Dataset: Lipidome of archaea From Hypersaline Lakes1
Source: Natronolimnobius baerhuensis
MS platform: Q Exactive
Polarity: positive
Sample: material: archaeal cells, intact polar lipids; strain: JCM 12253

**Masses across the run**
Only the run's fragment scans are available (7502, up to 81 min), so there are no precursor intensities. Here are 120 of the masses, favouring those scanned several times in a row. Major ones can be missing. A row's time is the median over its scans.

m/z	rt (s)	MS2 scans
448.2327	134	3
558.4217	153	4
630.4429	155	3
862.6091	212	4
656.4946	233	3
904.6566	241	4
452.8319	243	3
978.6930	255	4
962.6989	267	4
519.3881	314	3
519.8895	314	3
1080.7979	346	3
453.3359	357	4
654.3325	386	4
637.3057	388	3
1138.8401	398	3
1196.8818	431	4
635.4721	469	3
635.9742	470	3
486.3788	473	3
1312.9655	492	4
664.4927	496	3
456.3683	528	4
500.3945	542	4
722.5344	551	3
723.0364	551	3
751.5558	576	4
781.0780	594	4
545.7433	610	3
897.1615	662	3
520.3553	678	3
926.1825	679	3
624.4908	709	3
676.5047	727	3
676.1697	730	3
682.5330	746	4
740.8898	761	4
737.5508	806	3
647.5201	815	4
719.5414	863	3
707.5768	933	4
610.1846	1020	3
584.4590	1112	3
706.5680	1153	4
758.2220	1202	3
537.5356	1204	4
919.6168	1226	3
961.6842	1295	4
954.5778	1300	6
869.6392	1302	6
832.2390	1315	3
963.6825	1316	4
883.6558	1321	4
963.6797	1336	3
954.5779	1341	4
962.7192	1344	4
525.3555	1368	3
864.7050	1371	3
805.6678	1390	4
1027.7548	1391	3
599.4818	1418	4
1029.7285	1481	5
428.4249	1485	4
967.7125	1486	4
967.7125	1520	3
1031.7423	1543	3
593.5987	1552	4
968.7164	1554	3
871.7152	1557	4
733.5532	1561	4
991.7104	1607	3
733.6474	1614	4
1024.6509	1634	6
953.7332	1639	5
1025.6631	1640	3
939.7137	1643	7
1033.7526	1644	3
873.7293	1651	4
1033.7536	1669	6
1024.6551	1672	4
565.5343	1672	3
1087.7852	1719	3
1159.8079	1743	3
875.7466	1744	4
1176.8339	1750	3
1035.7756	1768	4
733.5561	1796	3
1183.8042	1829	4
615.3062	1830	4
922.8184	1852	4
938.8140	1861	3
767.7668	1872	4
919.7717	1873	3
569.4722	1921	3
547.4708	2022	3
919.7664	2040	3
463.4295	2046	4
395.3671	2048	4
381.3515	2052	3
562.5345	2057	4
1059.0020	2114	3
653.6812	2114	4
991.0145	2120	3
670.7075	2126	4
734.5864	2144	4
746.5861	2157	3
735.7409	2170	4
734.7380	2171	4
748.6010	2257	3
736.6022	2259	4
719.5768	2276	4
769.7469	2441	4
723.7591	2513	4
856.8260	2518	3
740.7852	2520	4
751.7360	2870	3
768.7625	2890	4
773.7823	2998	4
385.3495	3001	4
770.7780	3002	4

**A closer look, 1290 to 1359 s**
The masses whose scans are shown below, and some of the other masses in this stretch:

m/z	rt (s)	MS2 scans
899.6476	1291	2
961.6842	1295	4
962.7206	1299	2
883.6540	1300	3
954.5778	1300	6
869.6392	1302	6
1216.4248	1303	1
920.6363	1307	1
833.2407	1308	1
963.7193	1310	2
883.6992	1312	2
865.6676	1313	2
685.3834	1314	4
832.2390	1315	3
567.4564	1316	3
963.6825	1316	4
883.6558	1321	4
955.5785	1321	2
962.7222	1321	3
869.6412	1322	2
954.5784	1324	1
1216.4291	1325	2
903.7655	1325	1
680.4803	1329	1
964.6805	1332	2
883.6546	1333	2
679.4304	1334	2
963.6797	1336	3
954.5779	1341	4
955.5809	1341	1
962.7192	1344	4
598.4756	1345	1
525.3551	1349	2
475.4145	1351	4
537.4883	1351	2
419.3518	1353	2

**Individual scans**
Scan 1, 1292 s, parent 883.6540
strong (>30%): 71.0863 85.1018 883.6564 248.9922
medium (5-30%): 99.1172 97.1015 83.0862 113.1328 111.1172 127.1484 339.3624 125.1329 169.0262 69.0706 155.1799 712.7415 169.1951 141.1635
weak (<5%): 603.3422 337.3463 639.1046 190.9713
Ion formula probably C47H97O10P2+. This ion alone may not settle the call. Confidence 0.55.
Peak assignments:
  883.6564 C47H97O10P2+ (precursor)
  339.3624 C23H47O+
  169.1951 C12H25+
  169.0262 C4H10O5P+
  155.1799 C11H23+
  141.1635 C10H21+
  127.1484 C9H19+
  125.1329 C9H17+
  113.1328 C8H17+
  111.1172 C8H15+
  99.1172 C7H15+
  97.1015 C7H13+
  85.1018 C6H13+
  83.0862 C6H11+
  71.0863 C5H11+
  69.0706 C5H9+

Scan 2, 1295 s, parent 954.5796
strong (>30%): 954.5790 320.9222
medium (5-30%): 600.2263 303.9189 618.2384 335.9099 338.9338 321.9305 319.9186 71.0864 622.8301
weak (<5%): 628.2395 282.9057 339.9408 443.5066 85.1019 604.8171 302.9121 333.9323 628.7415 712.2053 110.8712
Low-mass fragments fit 85.1019 C6H13+, 71.0864 C5H11+.

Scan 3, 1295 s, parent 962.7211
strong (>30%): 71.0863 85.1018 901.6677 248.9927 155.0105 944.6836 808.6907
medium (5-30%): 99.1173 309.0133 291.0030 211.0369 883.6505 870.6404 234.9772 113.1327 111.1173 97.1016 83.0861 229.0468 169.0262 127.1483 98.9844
Low-mass fragments fit 127.1483 C9H19+, 113.1327 C8H17+, 111.1173 C8H15+, 99.1173 C7H15+, 97.1016 C7H13+, 85.1018 C6H13+, 83.0861 C6H11+, 71.0863 C5H11+.

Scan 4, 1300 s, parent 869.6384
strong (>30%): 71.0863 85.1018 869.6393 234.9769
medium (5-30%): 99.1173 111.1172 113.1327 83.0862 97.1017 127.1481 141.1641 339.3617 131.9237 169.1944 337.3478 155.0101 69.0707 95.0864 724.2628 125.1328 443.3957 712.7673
Low-mass fragments fit 141.1641 C10H21+, 127.1481 C9H19+, 125.1328 C9H17+, 113.1327 C8H17+, 111.1172 C8H15+, 99.1173 C7H15+, 97.1017 C7H13+, 95.0864 C7H11+, 85.1018 C6H13+, 83.0862 C6H11+, 71.0863 C5H11+, 69.0707 C5H9+.

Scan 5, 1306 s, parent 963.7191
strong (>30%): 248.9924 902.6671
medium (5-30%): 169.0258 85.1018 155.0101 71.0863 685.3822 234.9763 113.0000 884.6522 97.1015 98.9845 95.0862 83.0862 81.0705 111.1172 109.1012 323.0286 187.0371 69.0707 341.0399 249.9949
Low-mass fragments fit 111.1172 C8H15+, 109.1012 C8H13+, 97.1015 C7H13+, 95.0862 C7H11+, 85.1018 C6H13+, 83.0862 C6H11+, 81.0705 C6H9+, 71.0863 C5H11+, 69.0707 C5H9+.

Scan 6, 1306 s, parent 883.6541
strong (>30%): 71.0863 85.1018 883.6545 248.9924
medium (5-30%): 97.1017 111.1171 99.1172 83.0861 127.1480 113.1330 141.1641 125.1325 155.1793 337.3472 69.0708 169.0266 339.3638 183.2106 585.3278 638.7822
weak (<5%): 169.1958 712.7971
Ion formula probably C47H97O10P2+. This ion alone may not settle the call. Confidence 0.55.
Peak assignments:
  883.6545 C47H97O10P2+ (precursor)
  339.3638 C23H47O+
  337.3472 C23H45O+
  183.2106 C13H27+
  169.1958 C12H25+
  169.0266 C4H10O5P+
  155.1793 C11H23+
  141.1641 C10H21+
  127.1480 C9H19+
  125.1325 C9H17+
  113.1330 C8H17+
  111.1171 C8H15+
  99.1172 C7H15+
  97.1017 C7H13+
  85.1018 C6H13+
  83.0861 C6H11+
  71.0863 C5H11+
  69.0708 C5H9+

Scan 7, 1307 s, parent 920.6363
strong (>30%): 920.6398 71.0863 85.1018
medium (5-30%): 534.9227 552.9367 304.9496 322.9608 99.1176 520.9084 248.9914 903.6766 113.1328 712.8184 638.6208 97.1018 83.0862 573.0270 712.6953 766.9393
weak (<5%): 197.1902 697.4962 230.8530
Low-mass fragments fit 113.1328 C8H17+, 99.1176 C7H15+, 97.1018 C7H13+, 85.1018 C6H13+, 83.0862 C6H11+, 71.0863 C5H11+.

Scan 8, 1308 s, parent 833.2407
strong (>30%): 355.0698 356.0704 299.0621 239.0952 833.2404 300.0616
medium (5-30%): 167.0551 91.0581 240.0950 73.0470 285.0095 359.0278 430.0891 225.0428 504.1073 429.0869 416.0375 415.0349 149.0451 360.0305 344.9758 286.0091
Reads as siloxane background ion. Confidence 0.95.

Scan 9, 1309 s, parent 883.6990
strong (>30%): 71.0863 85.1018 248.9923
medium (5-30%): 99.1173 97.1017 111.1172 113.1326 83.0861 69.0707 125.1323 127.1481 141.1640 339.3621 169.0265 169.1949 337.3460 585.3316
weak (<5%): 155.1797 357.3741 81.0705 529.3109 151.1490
Low-mass fragments fit 141.1640 C10H21+, 127.1481 C9H19+, 113.1326 C8H17+, 111.1172 C8H15+, 99.1173 C7H15+, 97.1017 C7H13+, 85.1018 C6H13+, 83.0861 C6H11+, 71.0863 C5H11+, 69.0707 C5H9+.

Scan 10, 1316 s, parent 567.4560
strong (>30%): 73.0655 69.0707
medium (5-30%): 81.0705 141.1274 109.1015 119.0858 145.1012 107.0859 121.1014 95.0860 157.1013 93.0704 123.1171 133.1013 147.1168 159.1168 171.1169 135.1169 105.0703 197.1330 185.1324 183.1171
Ion formula probably C41H59O+. Confidence 0.57.
Peak assignments:
  197.1330 C15H17+
  185.1324 C14H17+
  183.1171 C14H15+
  171.1169 C13H15+
  159.1168 C12H15+
  157.1013 C12H13+
  147.1168 C11H15+
  145.1012 C11H13+
  141.1274 C9H17O+
  135.1169 C10H15+
  133.1013 C10H13+
  123.1171 C9H15+
  121.1014 C9H13+
  119.0858 C9H11+
  109.1015 C8H13+
  107.0859 C8H11+
  105.0703 C8H9+
  95.0860 C7H11+
  93.0704 C7H9+
  81.0705 C6H9+
  73.0655 C4H9O+
  69.0707 C5H9+
Candidates for C41H58O [M+H]+, with the chance of each:
  COC(C)(C)CCCC(C)=CC=CC(C)=CC=CC(C)=CC=CC=C(C)C=CC=C(C)C=CC=C(C)C=CC=C(C)C: 0.12
  not listed: 0.88

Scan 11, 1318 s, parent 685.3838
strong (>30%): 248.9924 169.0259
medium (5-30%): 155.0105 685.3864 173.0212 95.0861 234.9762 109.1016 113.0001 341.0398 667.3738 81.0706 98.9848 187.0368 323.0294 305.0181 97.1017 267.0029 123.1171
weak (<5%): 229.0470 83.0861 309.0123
Low-mass fragments fit 123.1171 C9H15+, 109.1016 C8H13+, 97.1017 C7H13+, 95.0861 C7H11+, 81.0706 C6H9+.

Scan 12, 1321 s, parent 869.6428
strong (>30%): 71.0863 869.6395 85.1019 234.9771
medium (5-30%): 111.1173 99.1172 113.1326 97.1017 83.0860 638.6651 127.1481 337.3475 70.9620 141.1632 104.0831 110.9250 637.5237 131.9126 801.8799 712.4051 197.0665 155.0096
Low-mass fragments fit 127.1481 C9H19+, 113.1326 C8H17+, 111.1173 C8H15+, 99.1172 C7H15+, 97.1017 C7H13+, 85.1019 C6H13+, 83.0860 C6H11+, 71.0863 C5H11+.

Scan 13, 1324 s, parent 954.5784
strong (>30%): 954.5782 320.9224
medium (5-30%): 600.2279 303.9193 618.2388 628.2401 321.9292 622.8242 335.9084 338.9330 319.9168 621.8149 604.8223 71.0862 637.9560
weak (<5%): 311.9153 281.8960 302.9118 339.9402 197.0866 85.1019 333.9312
Low-mass fragments fit 85.1019 C6H13+, 71.0862 C5H11+.

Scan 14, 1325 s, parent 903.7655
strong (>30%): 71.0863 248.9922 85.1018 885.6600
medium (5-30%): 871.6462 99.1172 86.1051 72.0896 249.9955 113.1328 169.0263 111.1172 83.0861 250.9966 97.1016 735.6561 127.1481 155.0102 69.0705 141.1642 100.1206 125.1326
Low-mass fragments fit 141.1642 C10H21+, 127.1481 C9H19+, 125.1326 C9H17+, 113.1328 C8H17+, 111.1172 C8H15+, 99.1172 C7H15+, 97.1016 C7H13+, 85.1018 C6H13+, 83.0861 C6H11+, 71.0863 C5H11+, 69.0705 C5H9+.

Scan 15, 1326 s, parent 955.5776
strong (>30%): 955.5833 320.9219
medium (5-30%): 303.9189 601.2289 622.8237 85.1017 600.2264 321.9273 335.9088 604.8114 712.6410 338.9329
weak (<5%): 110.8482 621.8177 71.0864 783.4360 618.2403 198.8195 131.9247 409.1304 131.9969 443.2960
Low-mass fragments fit 85.1017 C6H13+, 71.0864 C5H11+.

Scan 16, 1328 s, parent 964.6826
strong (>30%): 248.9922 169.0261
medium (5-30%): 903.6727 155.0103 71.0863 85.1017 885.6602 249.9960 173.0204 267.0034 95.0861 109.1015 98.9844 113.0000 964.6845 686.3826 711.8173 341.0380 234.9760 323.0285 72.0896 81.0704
Low-mass fragments fit 109.1015 C8H13+, 95.0861 C7H11+, 85.1017 C6H13+, 81.0704 C6H9+, 71.0863 C5H11+.

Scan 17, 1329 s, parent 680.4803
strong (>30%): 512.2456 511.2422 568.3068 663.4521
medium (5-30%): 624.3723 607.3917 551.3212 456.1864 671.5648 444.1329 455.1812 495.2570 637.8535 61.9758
Ion formula probably C42H67NO4P+. This ion alone may not settle the call. Some main peaks are unassigned, so the spectrum may be mixed.

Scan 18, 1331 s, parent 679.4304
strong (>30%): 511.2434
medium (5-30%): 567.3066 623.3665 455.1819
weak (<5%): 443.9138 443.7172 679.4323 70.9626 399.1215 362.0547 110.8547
Ranked ion formulas (unconfirmed): C52H55+ 0.27.

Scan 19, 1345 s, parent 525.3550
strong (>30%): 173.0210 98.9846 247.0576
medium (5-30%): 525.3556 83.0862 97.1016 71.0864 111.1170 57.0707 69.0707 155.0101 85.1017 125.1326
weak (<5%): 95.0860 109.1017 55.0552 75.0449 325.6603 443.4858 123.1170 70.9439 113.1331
Composition C26H54O8P+; not identified further. Confidence 0.97.
Peak assignments:
  525.3556 C26H54O8P+ (precursor)
  173.0210 C3H10O6P+
  155.0101 C3H8O5P+
  125.1326 C9H17+
  111.1170 C8H15+
  109.1017 C8H13+
  98.9846 H4O4P+
  97.1016 C7H13+
  95.0860 C7H11+
  85.1017 C6H13+
  83.0862 C6H11+
  71.0864 C5H11+
  69.0707 C5H9+
  57.0707 C4H9+
  55.0552 C4H7+

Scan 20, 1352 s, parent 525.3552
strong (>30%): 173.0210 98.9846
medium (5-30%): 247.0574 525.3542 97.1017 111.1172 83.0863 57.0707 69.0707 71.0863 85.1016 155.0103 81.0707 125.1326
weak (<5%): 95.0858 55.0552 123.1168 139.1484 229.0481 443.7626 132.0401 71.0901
Composition C26H54O8P+; not identified further. Confidence 0.97.
Peak assignments:
  525.3542 C26H54O8P+ (precursor)
  173.0210 C3H10O6P+
  155.0103 C3H8O5P+
  125.1326 C9H17+
  111.1172 C8H15+
  98.9846 H4O4P+
  97.1017 C7H13+
  95.0858 C7H11+
  85.1016 C6H13+
  83.0863 C6H11+
  81.0707 C6H9+
  71.0863 C5H11+
  69.0707 C5H9+
  57.0707 C4H9+
  55.0552 C4H7+

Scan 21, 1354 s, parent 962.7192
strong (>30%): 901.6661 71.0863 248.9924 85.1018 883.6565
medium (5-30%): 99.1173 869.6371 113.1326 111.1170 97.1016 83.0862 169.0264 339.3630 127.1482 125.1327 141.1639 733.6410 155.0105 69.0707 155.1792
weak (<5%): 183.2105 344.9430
Low-mass fragments fit 141.1639 C10H21+, 127.1482 C9H19+, 125.1327 C9H17+, 113.1326 C8H17+, 111.1170 C8H15+, 99.1173 C7H15+, 97.1016 C7H13+, 85.1018 C6H13+, 83.0862 C6H11+, 71.0863 C5H11+, 69.0707 C5H9+.

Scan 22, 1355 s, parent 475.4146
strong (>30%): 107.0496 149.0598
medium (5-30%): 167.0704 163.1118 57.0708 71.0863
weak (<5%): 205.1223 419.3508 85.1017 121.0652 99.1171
Composition C31H55O3+; not identified further. Confidence 1.00.
Peak assignments:
  205.1223 C13H17O2+
  167.0704 C9H11O3+
  163.1118 C11H15O+
  149.0598 C9H9O2+
  107.0496 C7H7O+
  85.1017 C6H13+
  71.0863 C5H11+
  57.0708 C4H9+

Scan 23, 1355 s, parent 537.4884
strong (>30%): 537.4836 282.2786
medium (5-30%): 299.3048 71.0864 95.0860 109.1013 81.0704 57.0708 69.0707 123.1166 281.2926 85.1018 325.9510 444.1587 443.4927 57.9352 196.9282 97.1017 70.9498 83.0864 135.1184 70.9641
Low-mass fragments fit 109.1013 C8H13+, 97.1017 C7H13+, 95.0860 C7H11+, 85.1018 C6H13+, 83.0864 C6H11+, 81.0704 C6H9+, 71.0864 C5H11+, 69.0707 C5H9+.

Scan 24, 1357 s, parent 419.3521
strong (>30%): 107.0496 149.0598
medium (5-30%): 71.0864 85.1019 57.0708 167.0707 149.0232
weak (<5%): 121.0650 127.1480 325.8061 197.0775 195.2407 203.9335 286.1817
Composition C27H47O3+; not identified further. Confidence 1.00.
Peak assignments:
  167.0707 C9H11O3+
  149.0598 C9H9O2+
  107.0496 C7H7O+
  85.1019 C6H13+
  71.0864 C5H11+
  57.0708 C4H9+

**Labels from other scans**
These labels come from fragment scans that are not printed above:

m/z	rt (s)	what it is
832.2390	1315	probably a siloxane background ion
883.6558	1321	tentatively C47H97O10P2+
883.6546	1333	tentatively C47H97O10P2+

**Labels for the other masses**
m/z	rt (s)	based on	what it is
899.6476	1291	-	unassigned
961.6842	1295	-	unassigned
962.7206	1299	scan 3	unassigned
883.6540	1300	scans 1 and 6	tentatively C47H97O10P2+
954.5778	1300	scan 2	unassigned
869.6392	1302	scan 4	unassigned
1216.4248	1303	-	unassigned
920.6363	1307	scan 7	unassigned
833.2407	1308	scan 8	probably a siloxane background ion
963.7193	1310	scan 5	unassigned
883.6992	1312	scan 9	unassigned
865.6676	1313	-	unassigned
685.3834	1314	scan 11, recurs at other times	unassigned (perhaps background, or a peak's tail)
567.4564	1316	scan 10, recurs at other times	tentatively C41H59O+ (perhaps background, or a peak's tail)
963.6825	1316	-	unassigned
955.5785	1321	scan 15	unassigned
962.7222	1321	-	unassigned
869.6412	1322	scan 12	unassigned
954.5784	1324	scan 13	unassigned
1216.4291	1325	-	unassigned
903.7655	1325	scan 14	unassigned
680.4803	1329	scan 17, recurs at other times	tentatively C42H67NO4P+ (the spectrum may be mixed) (perhaps background, or a peak's tail)
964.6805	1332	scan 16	unassigned
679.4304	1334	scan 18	unassigned
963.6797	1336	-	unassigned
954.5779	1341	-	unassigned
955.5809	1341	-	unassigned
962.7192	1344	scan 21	unassigned
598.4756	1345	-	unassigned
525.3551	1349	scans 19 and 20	C26H54O8P+
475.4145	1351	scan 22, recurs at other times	C31H55O3+ (perhaps background, or a peak's tail)
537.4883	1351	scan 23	unassigned
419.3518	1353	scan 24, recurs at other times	C27H47O3+ (perhaps background, or a peak's tail)